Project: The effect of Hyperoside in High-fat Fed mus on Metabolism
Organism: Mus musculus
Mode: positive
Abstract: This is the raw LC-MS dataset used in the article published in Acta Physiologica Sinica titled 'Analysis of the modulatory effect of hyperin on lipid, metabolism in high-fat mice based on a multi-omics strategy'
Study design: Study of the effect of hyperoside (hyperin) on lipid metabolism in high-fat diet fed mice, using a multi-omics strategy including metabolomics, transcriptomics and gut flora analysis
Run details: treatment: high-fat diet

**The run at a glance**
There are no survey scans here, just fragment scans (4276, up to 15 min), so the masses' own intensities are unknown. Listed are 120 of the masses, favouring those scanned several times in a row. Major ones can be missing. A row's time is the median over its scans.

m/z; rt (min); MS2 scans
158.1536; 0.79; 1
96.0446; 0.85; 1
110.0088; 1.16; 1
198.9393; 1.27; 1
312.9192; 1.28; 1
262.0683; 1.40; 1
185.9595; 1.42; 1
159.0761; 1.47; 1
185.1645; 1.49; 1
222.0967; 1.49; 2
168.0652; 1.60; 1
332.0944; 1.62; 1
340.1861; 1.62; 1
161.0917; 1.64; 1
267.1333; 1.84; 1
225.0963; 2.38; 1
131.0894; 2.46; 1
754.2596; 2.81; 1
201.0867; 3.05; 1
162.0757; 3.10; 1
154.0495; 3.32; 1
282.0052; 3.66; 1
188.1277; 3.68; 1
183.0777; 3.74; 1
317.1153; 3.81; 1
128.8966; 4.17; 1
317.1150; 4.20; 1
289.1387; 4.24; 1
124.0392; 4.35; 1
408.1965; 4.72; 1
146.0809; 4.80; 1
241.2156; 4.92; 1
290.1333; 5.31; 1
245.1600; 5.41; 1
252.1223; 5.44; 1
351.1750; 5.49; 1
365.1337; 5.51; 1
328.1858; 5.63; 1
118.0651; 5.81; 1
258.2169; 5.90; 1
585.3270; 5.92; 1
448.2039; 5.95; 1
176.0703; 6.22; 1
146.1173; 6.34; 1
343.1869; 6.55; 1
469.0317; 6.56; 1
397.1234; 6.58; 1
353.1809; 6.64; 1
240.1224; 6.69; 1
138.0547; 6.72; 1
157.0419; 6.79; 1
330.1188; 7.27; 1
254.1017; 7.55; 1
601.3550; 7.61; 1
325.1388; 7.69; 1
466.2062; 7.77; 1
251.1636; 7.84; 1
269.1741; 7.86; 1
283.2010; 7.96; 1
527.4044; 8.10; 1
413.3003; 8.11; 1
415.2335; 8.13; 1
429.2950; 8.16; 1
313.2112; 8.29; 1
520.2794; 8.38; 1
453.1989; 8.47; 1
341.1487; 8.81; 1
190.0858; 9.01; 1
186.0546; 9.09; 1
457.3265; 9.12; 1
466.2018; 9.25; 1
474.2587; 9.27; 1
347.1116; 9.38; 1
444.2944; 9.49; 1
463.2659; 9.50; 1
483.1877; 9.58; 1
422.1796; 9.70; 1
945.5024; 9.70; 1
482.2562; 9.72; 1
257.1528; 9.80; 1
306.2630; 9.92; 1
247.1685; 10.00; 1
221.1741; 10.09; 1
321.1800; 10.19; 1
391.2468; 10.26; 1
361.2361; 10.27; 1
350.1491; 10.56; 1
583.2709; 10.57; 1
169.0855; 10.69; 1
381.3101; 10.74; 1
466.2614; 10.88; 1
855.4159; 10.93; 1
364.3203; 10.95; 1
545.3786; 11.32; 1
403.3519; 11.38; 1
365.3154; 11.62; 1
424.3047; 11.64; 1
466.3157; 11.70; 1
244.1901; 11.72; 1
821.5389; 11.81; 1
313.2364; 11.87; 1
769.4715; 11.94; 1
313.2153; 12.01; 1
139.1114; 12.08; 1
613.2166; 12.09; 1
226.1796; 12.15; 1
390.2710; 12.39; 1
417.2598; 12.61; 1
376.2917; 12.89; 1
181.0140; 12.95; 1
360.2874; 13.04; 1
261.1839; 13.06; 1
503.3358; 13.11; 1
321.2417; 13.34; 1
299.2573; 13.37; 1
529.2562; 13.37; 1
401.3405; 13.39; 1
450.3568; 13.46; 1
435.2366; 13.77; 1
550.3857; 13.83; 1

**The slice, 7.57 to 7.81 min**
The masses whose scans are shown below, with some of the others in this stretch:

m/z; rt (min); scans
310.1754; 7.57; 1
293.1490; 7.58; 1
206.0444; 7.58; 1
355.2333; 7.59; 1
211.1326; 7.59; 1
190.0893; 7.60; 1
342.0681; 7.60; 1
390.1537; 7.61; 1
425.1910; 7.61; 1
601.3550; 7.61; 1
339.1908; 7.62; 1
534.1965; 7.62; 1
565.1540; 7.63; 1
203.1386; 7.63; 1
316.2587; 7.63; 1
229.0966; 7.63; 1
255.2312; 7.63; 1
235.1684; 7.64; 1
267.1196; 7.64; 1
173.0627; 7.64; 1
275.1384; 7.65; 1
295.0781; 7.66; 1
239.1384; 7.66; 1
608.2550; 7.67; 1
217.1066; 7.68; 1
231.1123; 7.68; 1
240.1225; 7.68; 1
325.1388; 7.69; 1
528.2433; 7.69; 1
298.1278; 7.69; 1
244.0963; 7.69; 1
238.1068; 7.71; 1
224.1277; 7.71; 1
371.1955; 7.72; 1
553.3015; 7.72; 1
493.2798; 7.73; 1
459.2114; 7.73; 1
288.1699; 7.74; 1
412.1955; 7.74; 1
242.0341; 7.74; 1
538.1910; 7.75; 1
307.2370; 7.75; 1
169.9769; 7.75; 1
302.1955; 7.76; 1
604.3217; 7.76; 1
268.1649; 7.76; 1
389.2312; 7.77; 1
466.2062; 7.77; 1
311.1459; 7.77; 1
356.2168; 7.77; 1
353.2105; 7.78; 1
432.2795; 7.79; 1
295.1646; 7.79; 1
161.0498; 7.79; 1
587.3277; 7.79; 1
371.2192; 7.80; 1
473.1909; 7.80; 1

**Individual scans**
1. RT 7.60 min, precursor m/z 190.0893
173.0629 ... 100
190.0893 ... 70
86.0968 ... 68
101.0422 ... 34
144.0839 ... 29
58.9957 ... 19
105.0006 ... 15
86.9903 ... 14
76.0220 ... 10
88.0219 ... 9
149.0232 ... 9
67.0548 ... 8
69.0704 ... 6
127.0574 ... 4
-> Tentatively 2-(2-methylpropyl)-1,3-thiazolidine-4-carboxylic acid, CC(C)CC1NC(C(=O)O)CS1 (C8H15NO2S, [M+H]+). (p = 0.67).
Possible structures for C8H15NO2S [M+H]+ (probability): 2-(2-methylpropyl)-1,3-thiazolidine-4-carboxylic acid, CC(C)CC1NC(C(=O)O)CS1 0.67; 2-butan-2-yl-1,3-thiazolidine-4-carboxylic acid, CCC(C)C1NC(C(=O)O)CS1 0.05; none of these 0.28
Assigned peaks: m/z 190.0893 C8H16NO2S+ (precursor); m/z 173.0629 C8H13O2S+ loss of NH3; m/z 144.0839 C7H14NS+ loss of CH2O2; m/z 105.0006 C3H5O2S+ loss of C5H11N; m/z 101.0422 C5H9S+ loss of C3H7NO2; m/z 88.0219 C3H6NS+; m/z 86.9903 C3H3OS+; m/z 86.0968 C5H12N+; m/z 76.0220 C2H6NS+; m/z 69.0704 C5H9+; m/z 67.0548 C5H7+; m/z 58.9957 C2H3S+

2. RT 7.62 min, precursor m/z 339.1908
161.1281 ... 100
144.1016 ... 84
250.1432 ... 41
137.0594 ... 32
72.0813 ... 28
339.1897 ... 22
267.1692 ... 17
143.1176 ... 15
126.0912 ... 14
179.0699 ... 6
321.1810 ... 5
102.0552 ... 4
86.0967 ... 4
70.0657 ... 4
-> Likely formula C17H26N2O5 ([M+H]+, ion C17H27N2O5+). (p = 0.91). Likely class: Phenols.
Possible structures for C17H26N2O5 [M+H]+ (probability): COc1cc(CCC(=O)NCCCCNC(=O)C(C)O)ccc1O (in silico) 0.20; none of these 0.80
Assigned peaks: m/z 339.1897 C17H27N2O5+ (precursor); m/z 321.1810 C17H25N2O4+ loss of H2O; m/z 250.1432 C14H20NO3+ loss of C3H7NO2; m/z 179.0699 C10H11O3+; m/z 161.1281 C7H17N2O2+; m/z 144.1016 C7H14NO2+; m/z 143.1176 C7H15N2O+; m/z 137.0594 C8H9O2+; m/z 126.0912 C7H12NO+; m/z 72.0813 C4H10N+

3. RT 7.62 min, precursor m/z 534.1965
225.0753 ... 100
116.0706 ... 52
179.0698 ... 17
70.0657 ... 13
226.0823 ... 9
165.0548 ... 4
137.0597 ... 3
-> Candidate ion formulas, none certain: C26H32NO11+ 0.65. If C26H32NO11+: assigned product ions: 225.0753 C11H13O5+, 179.0698 C10H11O3+, 165.0548 C9H9O3+.

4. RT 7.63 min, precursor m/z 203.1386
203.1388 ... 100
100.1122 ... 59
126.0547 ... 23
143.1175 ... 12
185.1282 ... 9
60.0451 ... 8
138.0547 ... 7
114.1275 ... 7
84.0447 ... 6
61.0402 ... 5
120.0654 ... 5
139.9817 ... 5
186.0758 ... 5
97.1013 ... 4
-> Composition C9H19N2O3+; not identified further. (p = 0.99).
Assigned peaks: m/z 203.1388 C9H19N2O3+ (precursor); m/z 185.1282 C9H17N2O2+ loss of H2O; m/z 143.1175 C7H15N2O+ loss of C2H4O2; m/z 126.0547 C6H8NO2+; m/z 120.0654 C4H10NO3+ loss of C5H9N; m/z 114.1275 C7H16N+ loss of C2H3NO3; m/z 100.1122 C6H14N+; m/z 97.1013 C7H13+; m/z 84.0447 C4H6NO+; m/z 60.0451 C2H6NO+

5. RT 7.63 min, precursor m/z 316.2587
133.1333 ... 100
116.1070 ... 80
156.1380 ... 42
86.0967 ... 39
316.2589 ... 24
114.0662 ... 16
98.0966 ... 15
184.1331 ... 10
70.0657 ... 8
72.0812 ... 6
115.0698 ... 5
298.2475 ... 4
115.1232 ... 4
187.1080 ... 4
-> C16H34N3O3+ fits the precursor's mass; [M+H]+ of C16H33N3O3. Structure not assigned.
Assigned peaks: m/z 316.2589 C16H34N3O3+ (precursor); m/z 184.1331 C10H18NO2+; m/z 156.1380 C9H18NO+; m/z 133.1333 C6H17N2O+; m/z 116.1070 C6H14NO+; m/z 115.1232 C6H15N2+; m/z 114.0662 C4H8N3O+; m/z 98.0966 C6H12N+; m/z 86.0967 C5H12N+; m/z 72.0812 C4H10N+; m/z 70.0657 C4H8N+

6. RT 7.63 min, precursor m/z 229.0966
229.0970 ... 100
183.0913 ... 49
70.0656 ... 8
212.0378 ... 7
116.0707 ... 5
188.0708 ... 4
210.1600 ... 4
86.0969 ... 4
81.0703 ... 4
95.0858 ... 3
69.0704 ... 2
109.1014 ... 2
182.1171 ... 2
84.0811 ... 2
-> Tentative composition C13H13N2O2+. The call may need more than this one scan. (p = 0.74).
Possible structures for C13H12N2O2 [M+H]+ (probability): CC1=NC(C(=O)O)Cc2c1[nH]c1ccccc21 0.27; none of these 0.73
Assigned peaks: m/z 229.0970 C13H13N2O2+ (precursor); m/z 188.0708 C11H10NO2+ loss of C2H3N; m/z 183.0913 C12H11N2+ loss of CH2O2; m/z 81.0703 C6H9+; m/z 70.0656 C4H8N+; m/z 69.0704 C5H9+

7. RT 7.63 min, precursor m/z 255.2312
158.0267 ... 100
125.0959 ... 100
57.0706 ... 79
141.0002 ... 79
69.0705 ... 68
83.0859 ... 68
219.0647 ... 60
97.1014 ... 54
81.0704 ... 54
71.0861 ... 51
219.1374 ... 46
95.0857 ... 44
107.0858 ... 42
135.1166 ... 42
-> Low-mass fragments fit 125.0959 C8H13O+, 97.1014 C7H13+, 95.0857 C7H11+, 83.0859 C6H11+.

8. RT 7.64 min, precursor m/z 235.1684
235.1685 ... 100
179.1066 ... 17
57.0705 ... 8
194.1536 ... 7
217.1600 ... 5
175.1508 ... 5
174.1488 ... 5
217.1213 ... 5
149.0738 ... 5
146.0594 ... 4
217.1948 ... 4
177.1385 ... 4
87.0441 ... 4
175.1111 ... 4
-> Losses from the precursor: C4H8 to 179.1066. Low-mass fragments fit 87.0441 C4H7O2+.

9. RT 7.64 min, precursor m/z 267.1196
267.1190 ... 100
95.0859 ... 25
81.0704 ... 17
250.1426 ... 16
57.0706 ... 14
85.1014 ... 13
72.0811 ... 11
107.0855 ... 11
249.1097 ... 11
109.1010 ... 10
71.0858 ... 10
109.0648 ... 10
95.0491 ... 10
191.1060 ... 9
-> Losses from the precursor: H2O to 249.1097. Low-mass fragments fit 109.1010 C8H13+, 109.0648 C7H9O+, 107.0855 C8H11+, 95.0859 C7H11+, 95.0491 C6H7O+, 85.1014 C6H13+, 72.0811 C4H10N+, 71.0858 C5H11+.

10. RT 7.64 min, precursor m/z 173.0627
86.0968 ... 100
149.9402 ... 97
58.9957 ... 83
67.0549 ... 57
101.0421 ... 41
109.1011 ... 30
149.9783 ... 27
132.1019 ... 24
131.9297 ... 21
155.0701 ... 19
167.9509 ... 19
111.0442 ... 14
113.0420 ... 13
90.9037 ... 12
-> Elutes with scan 1, and the two masses fit one molecule, C8H15NO2S, as [M+H]+ there and [M+H-NH3]+ here. Without that clue: Losses from the precursor: C2H4O2 to 113.0420. Low-mass fragments fit 111.0442 C6H7O2+, 109.1011 C8H13+.

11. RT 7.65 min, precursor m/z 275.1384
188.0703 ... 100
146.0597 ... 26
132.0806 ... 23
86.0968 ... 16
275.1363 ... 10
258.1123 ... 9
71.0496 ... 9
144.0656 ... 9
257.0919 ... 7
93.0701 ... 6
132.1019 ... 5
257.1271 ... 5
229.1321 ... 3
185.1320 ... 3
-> [M+H]+ of C15H18N2O3; a weak lead is 3-(1H-indol-3-yl)-2-(2-methylpropanamido)propanoic acid, CC(C)C(=O)NC(Cc1c[nH]c2ccccc12)C(=O)O or something close to it. (p = 0.51).
Assigned peaks: m/z 275.1363 C15H19N2O3+ (precursor); m/z 258.1123 C15H16NO3+ loss of NH3; m/z 188.0703 C11H10NO2+ loss of C4H9NO; m/z 146.0597 C9H8NO+; m/z 144.0656 C6H10NO3+; m/z 132.1019 C6H14NO2+; m/z 132.0806 C9H10N+; m/z 93.0701 C7H9+; m/z 86.0968 C5H12N+; m/z 71.0496 C4H7O+

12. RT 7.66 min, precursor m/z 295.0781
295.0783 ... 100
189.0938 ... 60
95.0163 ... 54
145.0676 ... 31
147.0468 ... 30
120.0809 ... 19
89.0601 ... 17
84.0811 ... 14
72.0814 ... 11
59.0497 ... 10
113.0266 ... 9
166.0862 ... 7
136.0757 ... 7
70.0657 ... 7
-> Low-mass fragments fit 89.0601 C4H9O2+, 84.0811 C5H10N+. Often a marker: 89.0601 (polyethylene glycol unit), 84.0811 (lysine or pipecolate immonium); isomers are possible.

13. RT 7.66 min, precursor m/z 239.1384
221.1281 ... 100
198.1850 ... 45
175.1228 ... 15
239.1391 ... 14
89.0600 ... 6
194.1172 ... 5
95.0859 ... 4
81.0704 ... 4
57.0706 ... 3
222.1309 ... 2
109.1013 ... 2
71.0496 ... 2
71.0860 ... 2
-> Likely formula C12H18N2O3 ([M+H]+, ion C12H19N2O3+). (p = 0.92).
Assigned peaks: m/z 239.1391 C12H19N2O3+ (precursor); m/z 221.1281 C12H17N2O2+ loss of H2O; m/z 194.1172 C11H16NO2+ loss of CH3NO; m/z 175.1228 C11H15N2+ loss of CH2O2 + H2O; m/z 95.0859 C7H11+

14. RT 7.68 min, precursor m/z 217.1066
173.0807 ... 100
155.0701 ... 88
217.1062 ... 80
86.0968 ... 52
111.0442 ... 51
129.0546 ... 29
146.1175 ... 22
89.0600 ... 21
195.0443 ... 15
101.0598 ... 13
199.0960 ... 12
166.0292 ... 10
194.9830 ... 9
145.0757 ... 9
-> Losses from the precursor: H2O to 199.0960. Low-mass fragments fit 173.0807 C8H13O4+, 155.0701 C8H11O3+, 145.0757 C9H9N2+, 129.0546 C6H9O3+, 111.0442 C6H7O2+, 101.0598 C5H9O2+, 89.0600 C4H9O2+, 86.0968 C5H12N+. Often a marker: 89.0600 (polyethylene glycol unit), 86.0968 (leucine or isoleucine immonium); isomers are possible.

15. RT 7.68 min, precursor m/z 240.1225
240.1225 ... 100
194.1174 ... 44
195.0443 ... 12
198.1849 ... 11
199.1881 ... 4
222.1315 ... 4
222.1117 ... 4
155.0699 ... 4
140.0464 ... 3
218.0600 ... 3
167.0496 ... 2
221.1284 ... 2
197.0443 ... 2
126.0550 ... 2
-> Likely formula C12H17NO4 ([M+H]+, ion C12H18NO4+). (p = 0.78).
Assigned peaks: m/z 240.1225 C12H18NO4+ (precursor); m/z 222.1117 C12H16NO3+ loss of H2O; m/z 194.1174 C11H16NO2+ loss of CH2O2; m/z 155.0699 C8H11O3+ loss of C4H7NO; m/z 126.0550 C6H8NO2+

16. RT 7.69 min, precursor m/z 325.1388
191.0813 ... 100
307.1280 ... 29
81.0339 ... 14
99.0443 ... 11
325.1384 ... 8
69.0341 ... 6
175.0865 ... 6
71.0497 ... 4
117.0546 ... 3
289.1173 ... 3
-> Likely Quinoxalinedione + 2Methyl +, Cc1cc2[nH]c(=O)c(=O)n(CC(O)C(O)C(O)CO)c2cc1C (C15H20N2O6, [M+H]+). (p = 0.84). Likely class: Diazanaphthalenes.
Possible structures for C15H20N2O6 [M+H]+ (probability): Quinoxalinedione + 2Methyl +, Cc1cc2[nH]c(=O)c(=O)n(CC(O)C(O)C(O)CO)c2cc1C 0.84; none of these 0.16
Assigned peaks: m/z 325.1384 C15H21N2O6+ (precursor); m/z 307.1280 C15H19N2O5+ loss of H2O; m/z 191.0813 C10H11N2O2+; m/z 175.0865 C10H11N2O+; m/z 99.0443 C5H7O2+; m/z 81.0339 C5H5O+; m/z 71.0497 C4H7O+; m/z 69.0341 C4H5O+

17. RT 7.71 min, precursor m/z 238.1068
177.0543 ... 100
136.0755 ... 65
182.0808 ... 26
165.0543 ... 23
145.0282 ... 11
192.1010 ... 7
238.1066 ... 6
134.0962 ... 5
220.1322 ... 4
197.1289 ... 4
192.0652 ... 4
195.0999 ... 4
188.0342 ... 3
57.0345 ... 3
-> Likely 3-(4-hydroxyphenyl)-2-(propanoylamino)propanoic acid, CCC(=O)NC(Cc1ccc(O)cc1)C(=O)O (C12H15NO4, [M+H]+). (p = 0.77). Likely class: Carboxylic acids and derivatives.
Possible structures for C12H15NO4 [M+H]+ (probability): 3-(4-hydroxyphenyl)-2-(propanoylamino)propanoic acid, CCC(=O)NC(Cc1ccc(O)cc1)C(=O)O 0.77; none of these 0.23
Assigned peaks: m/z 238.1066 C12H16NO4+ (precursor); m/z 192.1010 C11H14NO2+ loss of CH2O2; m/z 192.0652 C10H10NO3+ loss of C2H6O; m/z 182.0808 C9H12NO3+ loss of C3H4O; m/z 177.0543 C10H9O3+ loss of C2H7NO; m/z 165.0543 C9H9O3+ loss of C3H7NO; m/z 145.0282 C9H5O2+; m/z 136.0755 C8H10NO+ tyrosine immonium; m/z 134.0962 C9H12N+

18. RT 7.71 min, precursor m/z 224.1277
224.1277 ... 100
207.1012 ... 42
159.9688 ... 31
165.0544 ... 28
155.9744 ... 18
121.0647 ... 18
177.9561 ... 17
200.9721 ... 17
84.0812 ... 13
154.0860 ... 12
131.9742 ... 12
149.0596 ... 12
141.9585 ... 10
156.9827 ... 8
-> Composition C12H18NO3+; not identified further. (p = 0.99).
Assigned peaks: m/z 224.1277 C12H18NO3+ (precursor); m/z 207.1012 C12H15O3+ loss of NH3; m/z 165.0544 C9H9O3+ loss of C3H9N; m/z 154.0860 C8H12NO2+ loss of C4H6O; m/z 149.0596 C9H9O2+ loss of C3H9NO; m/z 121.0647 C8H9O+; m/z 84.0812 C5H10N+

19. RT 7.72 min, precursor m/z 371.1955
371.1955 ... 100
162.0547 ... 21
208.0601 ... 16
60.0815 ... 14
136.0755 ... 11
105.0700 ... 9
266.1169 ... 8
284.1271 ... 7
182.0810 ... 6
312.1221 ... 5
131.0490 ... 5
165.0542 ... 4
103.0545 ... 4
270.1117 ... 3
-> Likely formula C21H27N2O4 ([M]+, ion C21H27N2O4+). (p = 0.82).
Possible structures for C21H27N2O4 [M]+ (probability): C[N+](C)(C)C(Cc1ccccc1)C(=O)NC(Cc1ccc(O)cc1)C(=O)O (in silico) 0.21; none of these 0.79
Assigned peaks: m/z 371.1955 C21H27N2O4+ (precursor); m/z 312.1221 C18H18NO4+ loss of C3H9N; m/z 284.1271 C17H18NO3+ loss of C4H9NO; m/z 270.1117 C16H16NO3+; m/z 266.1169 C17H16NO2+; m/z 208.0601 C10H10NO4+; m/z 182.0810 C9H12NO3+; m/z 165.0542 C9H9O3+; m/z 162.0547 C9H8NO2+; m/z 136.0755 C8H10NO+; m/z 131.0490 C9H7O+; m/z 105.0700 C8H9+; m/z 103.0545 C8H7+; m/z 60.0815 C3H10N+

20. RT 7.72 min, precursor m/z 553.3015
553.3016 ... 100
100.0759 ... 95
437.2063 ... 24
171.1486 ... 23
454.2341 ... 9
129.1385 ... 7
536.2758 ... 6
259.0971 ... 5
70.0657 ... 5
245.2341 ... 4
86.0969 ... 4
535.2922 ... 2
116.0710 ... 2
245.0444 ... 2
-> Low-mass fragments fit 129.1385 C7H17N2+, 100.0759 C5H10NO+. Candidate ion formulas, none certain: C30H41N4O6+ 0.40.

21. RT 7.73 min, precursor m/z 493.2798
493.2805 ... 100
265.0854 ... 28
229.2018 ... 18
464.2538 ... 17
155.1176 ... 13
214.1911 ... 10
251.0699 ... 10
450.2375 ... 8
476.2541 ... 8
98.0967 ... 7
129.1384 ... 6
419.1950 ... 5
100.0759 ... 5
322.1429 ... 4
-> [M+H]+ of C28H36N4O4; a weak lead is O=C1C2c3cc(ccc3OC2c2ccc(O)cc2)C2CC(O)=NCCCN1CCCCNCCCN2 or something close to it. (p = 0.52). Likely class: 2-arylbenzofuran flavonoids.
Possible structures for C28H36N4O4 [M+H]+ (probability): O=C1C2c3cc(ccc3OC2c2ccc(O)cc2)C2CC(O)=NCCCN1CCCCNCCCN2 0.35; O=C1CC2NCCCNCCCCN(CCCN1)C(=O)C=Cc1ccc(O)c(c1)Oc1ccc2cc1 0.12; O=C1CC2NCCCNCCCCN(CCCN1)C(=O)C1c3c(cccc32)OC1c1ccc(O)cc1 0.11; O=C1CC2NCCCCNCCCN(CCCN1)C(=O)C1c3cc2ccc3OC1c1ccc(O)cc1 0.06; none of these 0.36
Assigned peaks: m/z 493.2805 C28H37N4O4+ (precursor); m/z 476.2541 C28H34N3O4+ loss of NH3; m/z 464.2538 C27H34N3O4+ loss of CH3N; m/z 450.2375 C26H32N3O4+ loss of C2H5N; m/z 322.1429 C20H20NO3+; m/z 265.0854 C17H13O3+; m/z 251.0699 C16H11O3+; m/z 229.2018 C11H25N4O+; m/z 214.1911 C11H24N3O+; m/z 155.1176 C8H15N2O+; m/z 129.1384 C7H17N2+; m/z 100.0759 C5H10NO+; m/z 98.0967 C6H12N+

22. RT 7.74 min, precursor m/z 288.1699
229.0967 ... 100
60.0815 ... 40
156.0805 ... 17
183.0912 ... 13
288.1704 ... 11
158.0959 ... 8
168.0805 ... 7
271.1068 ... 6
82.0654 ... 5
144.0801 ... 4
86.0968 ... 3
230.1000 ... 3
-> Likely formula C16H22N3O2 ([M]+, ion C16H22N3O2+). (p = 0.80).
Possible structures for C16H22N3O2 [M]+ (probability): C[N+](C)(C)CC1NC(C(=O)O)Cc2c1[nH]c1ccccc21 (in silico) 0.20; none of these 0.80
Assigned peaks: m/z 288.1704 C16H22N3O2+ (precursor); m/z 229.0967 C13H13N2O2+ loss of C3H9N; m/z 183.0912 C12H11N2+; m/z 168.0805 C12H10N+; m/z 158.0959 C11H12N+; m/z 156.0805 C11H10N+; m/z 144.0801 C10H10N+; m/z 82.0654 C5H8N+; m/z 60.0815 C3H10N+

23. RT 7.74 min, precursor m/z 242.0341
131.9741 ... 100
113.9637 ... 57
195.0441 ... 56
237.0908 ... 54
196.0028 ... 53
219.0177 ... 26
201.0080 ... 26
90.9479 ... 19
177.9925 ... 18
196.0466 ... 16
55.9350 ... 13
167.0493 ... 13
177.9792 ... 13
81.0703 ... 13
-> Low-mass fragments fit 81.0703 C6H9+.

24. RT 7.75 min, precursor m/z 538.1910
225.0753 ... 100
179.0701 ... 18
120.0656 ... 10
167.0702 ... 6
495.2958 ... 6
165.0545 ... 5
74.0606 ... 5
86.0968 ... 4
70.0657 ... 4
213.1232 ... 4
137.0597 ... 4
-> Tentative composition C25H32NO12+. (p = 0.77).
Assigned peaks: m/z 225.0753 C11H13O5+; m/z 179.0701 C10H11O3+; m/z 167.0702 C9H11O3+; m/z 165.0545 C9H9O3+; m/z 120.0656 C4H10NO3+; m/z 74.0606 C3H8NO+

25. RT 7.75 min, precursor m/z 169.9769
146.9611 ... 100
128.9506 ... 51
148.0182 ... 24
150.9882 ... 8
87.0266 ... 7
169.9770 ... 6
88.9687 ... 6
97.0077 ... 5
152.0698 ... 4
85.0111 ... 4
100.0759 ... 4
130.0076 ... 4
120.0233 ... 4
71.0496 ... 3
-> Reads as iron adduct ion (FeC4H6N2O2+). (p = 0.77)

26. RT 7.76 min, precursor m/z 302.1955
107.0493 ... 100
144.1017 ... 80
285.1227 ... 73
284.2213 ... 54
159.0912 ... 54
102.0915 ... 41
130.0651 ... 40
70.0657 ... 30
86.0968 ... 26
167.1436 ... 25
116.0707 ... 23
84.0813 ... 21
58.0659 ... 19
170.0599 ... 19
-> Likely formula C15H27NO5 ([M+H]+, ion C15H28NO5+). (p = 0.81).
Assigned peaks: m/z 167.1436 C11H19O+; m/z 144.1017 C7H14NO2+; m/z 130.0651 C9H8N+; m/z 116.0707 C5H10NO2+; m/z 107.0493 C7H7O+; m/z 102.0915 C5H12NO+; m/z 86.0968 C5H12N+; m/z 84.0813 C5H10N+; m/z 70.0657 C4H8N+; m/z 58.0659 C3H8N+

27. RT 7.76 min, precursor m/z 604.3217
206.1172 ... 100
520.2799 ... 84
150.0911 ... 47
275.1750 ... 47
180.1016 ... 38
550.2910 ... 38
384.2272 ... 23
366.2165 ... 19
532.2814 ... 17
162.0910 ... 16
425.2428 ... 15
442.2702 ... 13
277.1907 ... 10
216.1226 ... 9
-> Losses from the precursor: 3 H2O to 550.2910, C6H10O5 to 442.2702. Candidate ion formulas, none certain: C31H46N3O9+ 0.69. If right, neutral C31H45N3O9, [M+H]+. If C31H46N3O9+: fragments: 550.2910 C31H40N3O6+, 532.2814 C31H38N3O5+, 520.2799 C30H38N3O5+, 442.2702 C25H36N3O4+, 425.2428 C25H33N2O4+, 384.2272 C22H30N3O3+, 366.2165 C22H28N3O2+, 277.1907 C16H25N2O2+, 275.1750 C16H23N2O2+, 216.1226 C10H18NO4+, 206.1172 C12H16NO2+, 180.1016 C10H14NO2+, 162.0910 C10H12NO+, 150.0911 C9H12NO+.

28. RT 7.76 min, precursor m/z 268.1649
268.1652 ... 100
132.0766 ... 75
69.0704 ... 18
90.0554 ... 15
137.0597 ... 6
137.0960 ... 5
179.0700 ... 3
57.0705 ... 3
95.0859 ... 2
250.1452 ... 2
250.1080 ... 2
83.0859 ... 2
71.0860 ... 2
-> Likely formula C13H21N3O3 ([M+H]+, ion C13H22N3O3+). (p = 0.74). Likely class: Carboxylic acids and derivatives.
Assigned peaks: m/z 268.1652 C13H22N3O3+ (precursor); m/z 137.0960 C9H13O+; m/z 137.0597 C8H9O2+; m/z 132.0766 C4H10N3O2+; m/z 90.0554 C3H8NO2+; m/z 69.0704 C5H9+

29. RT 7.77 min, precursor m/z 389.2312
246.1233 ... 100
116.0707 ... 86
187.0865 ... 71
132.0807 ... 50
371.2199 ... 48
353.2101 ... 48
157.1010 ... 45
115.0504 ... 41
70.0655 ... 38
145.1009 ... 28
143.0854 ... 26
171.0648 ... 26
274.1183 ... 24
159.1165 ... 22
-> Losses from the precursor: 2 H2O to 353.2101. Low-mass fragments fit 159.1165 C12H15+, 157.1010 C12H13+, 145.1009 C11H13+, 143.0854 C11H11+, 132.0807 C9H10N+, 116.0707 C5H10NO2+, 115.0504 C4H7N2O2+, 70.0655 C4H8N+. Often a marker: 70.0655 (proline immonium); isomers are possible.

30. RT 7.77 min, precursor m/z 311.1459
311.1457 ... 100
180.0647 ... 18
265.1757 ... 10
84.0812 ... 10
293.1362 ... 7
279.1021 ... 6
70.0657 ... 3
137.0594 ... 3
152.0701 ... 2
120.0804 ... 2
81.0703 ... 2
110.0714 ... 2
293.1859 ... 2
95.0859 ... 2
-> Losses from the precursor: H2O to 293.1362. Low-mass fragments fit 120.0804 C8H10N+, 110.0714 C5H8N3+, 95.0859 C7H11+, 84.0812 C5H10N+, 81.0703 C6H9+. Often a marker: 84.0812 (lysine or pipecolate immonium); isomers are possible.

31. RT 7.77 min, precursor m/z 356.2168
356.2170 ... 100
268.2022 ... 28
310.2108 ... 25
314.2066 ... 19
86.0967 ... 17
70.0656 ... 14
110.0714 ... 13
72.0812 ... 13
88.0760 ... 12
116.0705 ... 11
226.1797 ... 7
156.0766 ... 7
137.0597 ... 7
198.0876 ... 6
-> Tentative composition C17H30N3O5+. (p = 0.55).
Assigned peaks: m/z 356.2170 C17H30N3O5+ (precursor); m/z 314.2066 C15H28N3O4+ loss of C2H2O; m/z 268.2022 C14H26N3O2+ loss of C3H4O3; m/z 226.1797 C13H24NO2+; m/z 198.0876 C8H12N3O3+; m/z 156.0766 C6H10N3O2+; m/z 137.0597 C8H9O2+; m/z 116.0705 C5H10NO2+; m/z 110.0714 C5H8N3+; m/z 88.0760 C4H10NO+; m/z 86.0967 C5H12N+; m/z 72.0812 C4H10N+; m/z 70.0656 C4H8N+

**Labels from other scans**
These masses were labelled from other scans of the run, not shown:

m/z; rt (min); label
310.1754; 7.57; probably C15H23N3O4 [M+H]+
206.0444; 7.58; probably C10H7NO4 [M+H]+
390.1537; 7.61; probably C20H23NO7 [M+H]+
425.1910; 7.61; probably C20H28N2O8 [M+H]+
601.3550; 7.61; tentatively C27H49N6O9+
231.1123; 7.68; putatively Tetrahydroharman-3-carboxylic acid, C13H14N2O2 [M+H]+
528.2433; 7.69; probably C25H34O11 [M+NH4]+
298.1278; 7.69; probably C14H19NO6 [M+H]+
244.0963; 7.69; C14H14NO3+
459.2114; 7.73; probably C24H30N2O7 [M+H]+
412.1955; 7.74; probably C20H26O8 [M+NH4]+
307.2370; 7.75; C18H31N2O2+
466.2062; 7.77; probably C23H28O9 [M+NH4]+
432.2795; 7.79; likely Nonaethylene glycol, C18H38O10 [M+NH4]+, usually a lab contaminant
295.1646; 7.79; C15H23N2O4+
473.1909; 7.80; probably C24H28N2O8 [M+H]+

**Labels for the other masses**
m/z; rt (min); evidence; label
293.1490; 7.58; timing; probably [M+H-NH3]+ of the molecule that gives 310.1754 (C15H23N3O4)
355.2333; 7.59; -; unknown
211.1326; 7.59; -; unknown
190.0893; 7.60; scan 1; tentatively 2-(2-methylpropyl)-1,3-thiazolidine-4-carboxylic acid, C8H15NO2S [M+H]+
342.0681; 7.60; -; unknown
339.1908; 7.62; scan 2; probably C17H26N2O5 [M+H]+
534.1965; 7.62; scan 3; unknown
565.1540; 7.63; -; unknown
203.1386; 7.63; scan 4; C9H19N2O3+
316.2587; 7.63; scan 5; probably C16H33N3O3 [M+H]+
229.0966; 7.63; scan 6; tentatively C13H13N2O2+
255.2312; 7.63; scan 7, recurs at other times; unknown (perhaps background, or a peak's tail)
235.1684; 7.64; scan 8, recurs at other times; unknown (perhaps background, or a peak's tail)
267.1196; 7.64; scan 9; unknown
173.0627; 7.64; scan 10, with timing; probably [M+H-NH3]+ of the molecule that gives 190.0893 (C8H15NO2S)
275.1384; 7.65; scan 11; tentatively 3-(1H-indol-3-yl)-2-(2-methylpropanamido)propanoic acid or an isomer, C15H18N2O3 [M+H]+
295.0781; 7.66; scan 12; unknown
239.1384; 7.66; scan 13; probably C12H18N2O3 [M+H]+
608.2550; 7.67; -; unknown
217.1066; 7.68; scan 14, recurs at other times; unknown (perhaps background, or a peak's tail)
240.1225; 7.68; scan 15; probably C12H17NO4 [M+H]+
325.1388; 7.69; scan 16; likely Quinoxalinedione + 2Methyl +, C15H20N2O6 [M+H]+
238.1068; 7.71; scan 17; likely 3-(4-hydroxyphenyl)-2-(propanoylamino)propanoic acid, C12H15NO4 [M+H]+
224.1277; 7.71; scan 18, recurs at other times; C12H18NO3+ (perhaps background, or a peak's tail)
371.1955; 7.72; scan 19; probably C21H27N2O4 [M]+
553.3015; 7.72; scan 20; unknown
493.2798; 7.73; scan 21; tentatively O=C1C2c3cc(ccc3OC2c2ccc(O)cc2)C2CC(O)=NCCCN1CCCCNCCCN2 or an isomer, C28H36N4O4 [M+H]+
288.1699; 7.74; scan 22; probably C16H22N3O2 [M]+
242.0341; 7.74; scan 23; unknown
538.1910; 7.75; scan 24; tentatively C25H32NO12+
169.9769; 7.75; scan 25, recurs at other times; probably an iron adduct ion (perhaps background, or a peak's tail)
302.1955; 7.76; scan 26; probably C15H27NO5 [M+H]+
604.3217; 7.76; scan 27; unknown
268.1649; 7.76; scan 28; probably C13H21N3O3 [M+H]+
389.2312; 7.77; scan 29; unknown
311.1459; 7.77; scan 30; unknown
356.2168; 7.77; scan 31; tentatively C17H30N3O5+
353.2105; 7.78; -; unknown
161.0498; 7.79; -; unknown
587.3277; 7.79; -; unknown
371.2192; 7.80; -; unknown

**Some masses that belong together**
- At 7.57 min, 2 masses probably come from one molecule, C15H23N3O4: 310.1754 [M+H]+ and 293.1490 [M+H-NH3]+.
- At 7.60 min, 2 masses probably come from one molecule, tentatively 2-(2-methylpropyl)-1,3-thiazolidine-4-carboxylic acid (C8H15NO2S): 190.0893 [M+H]+ and 173.0627 [M+H-NH3]+.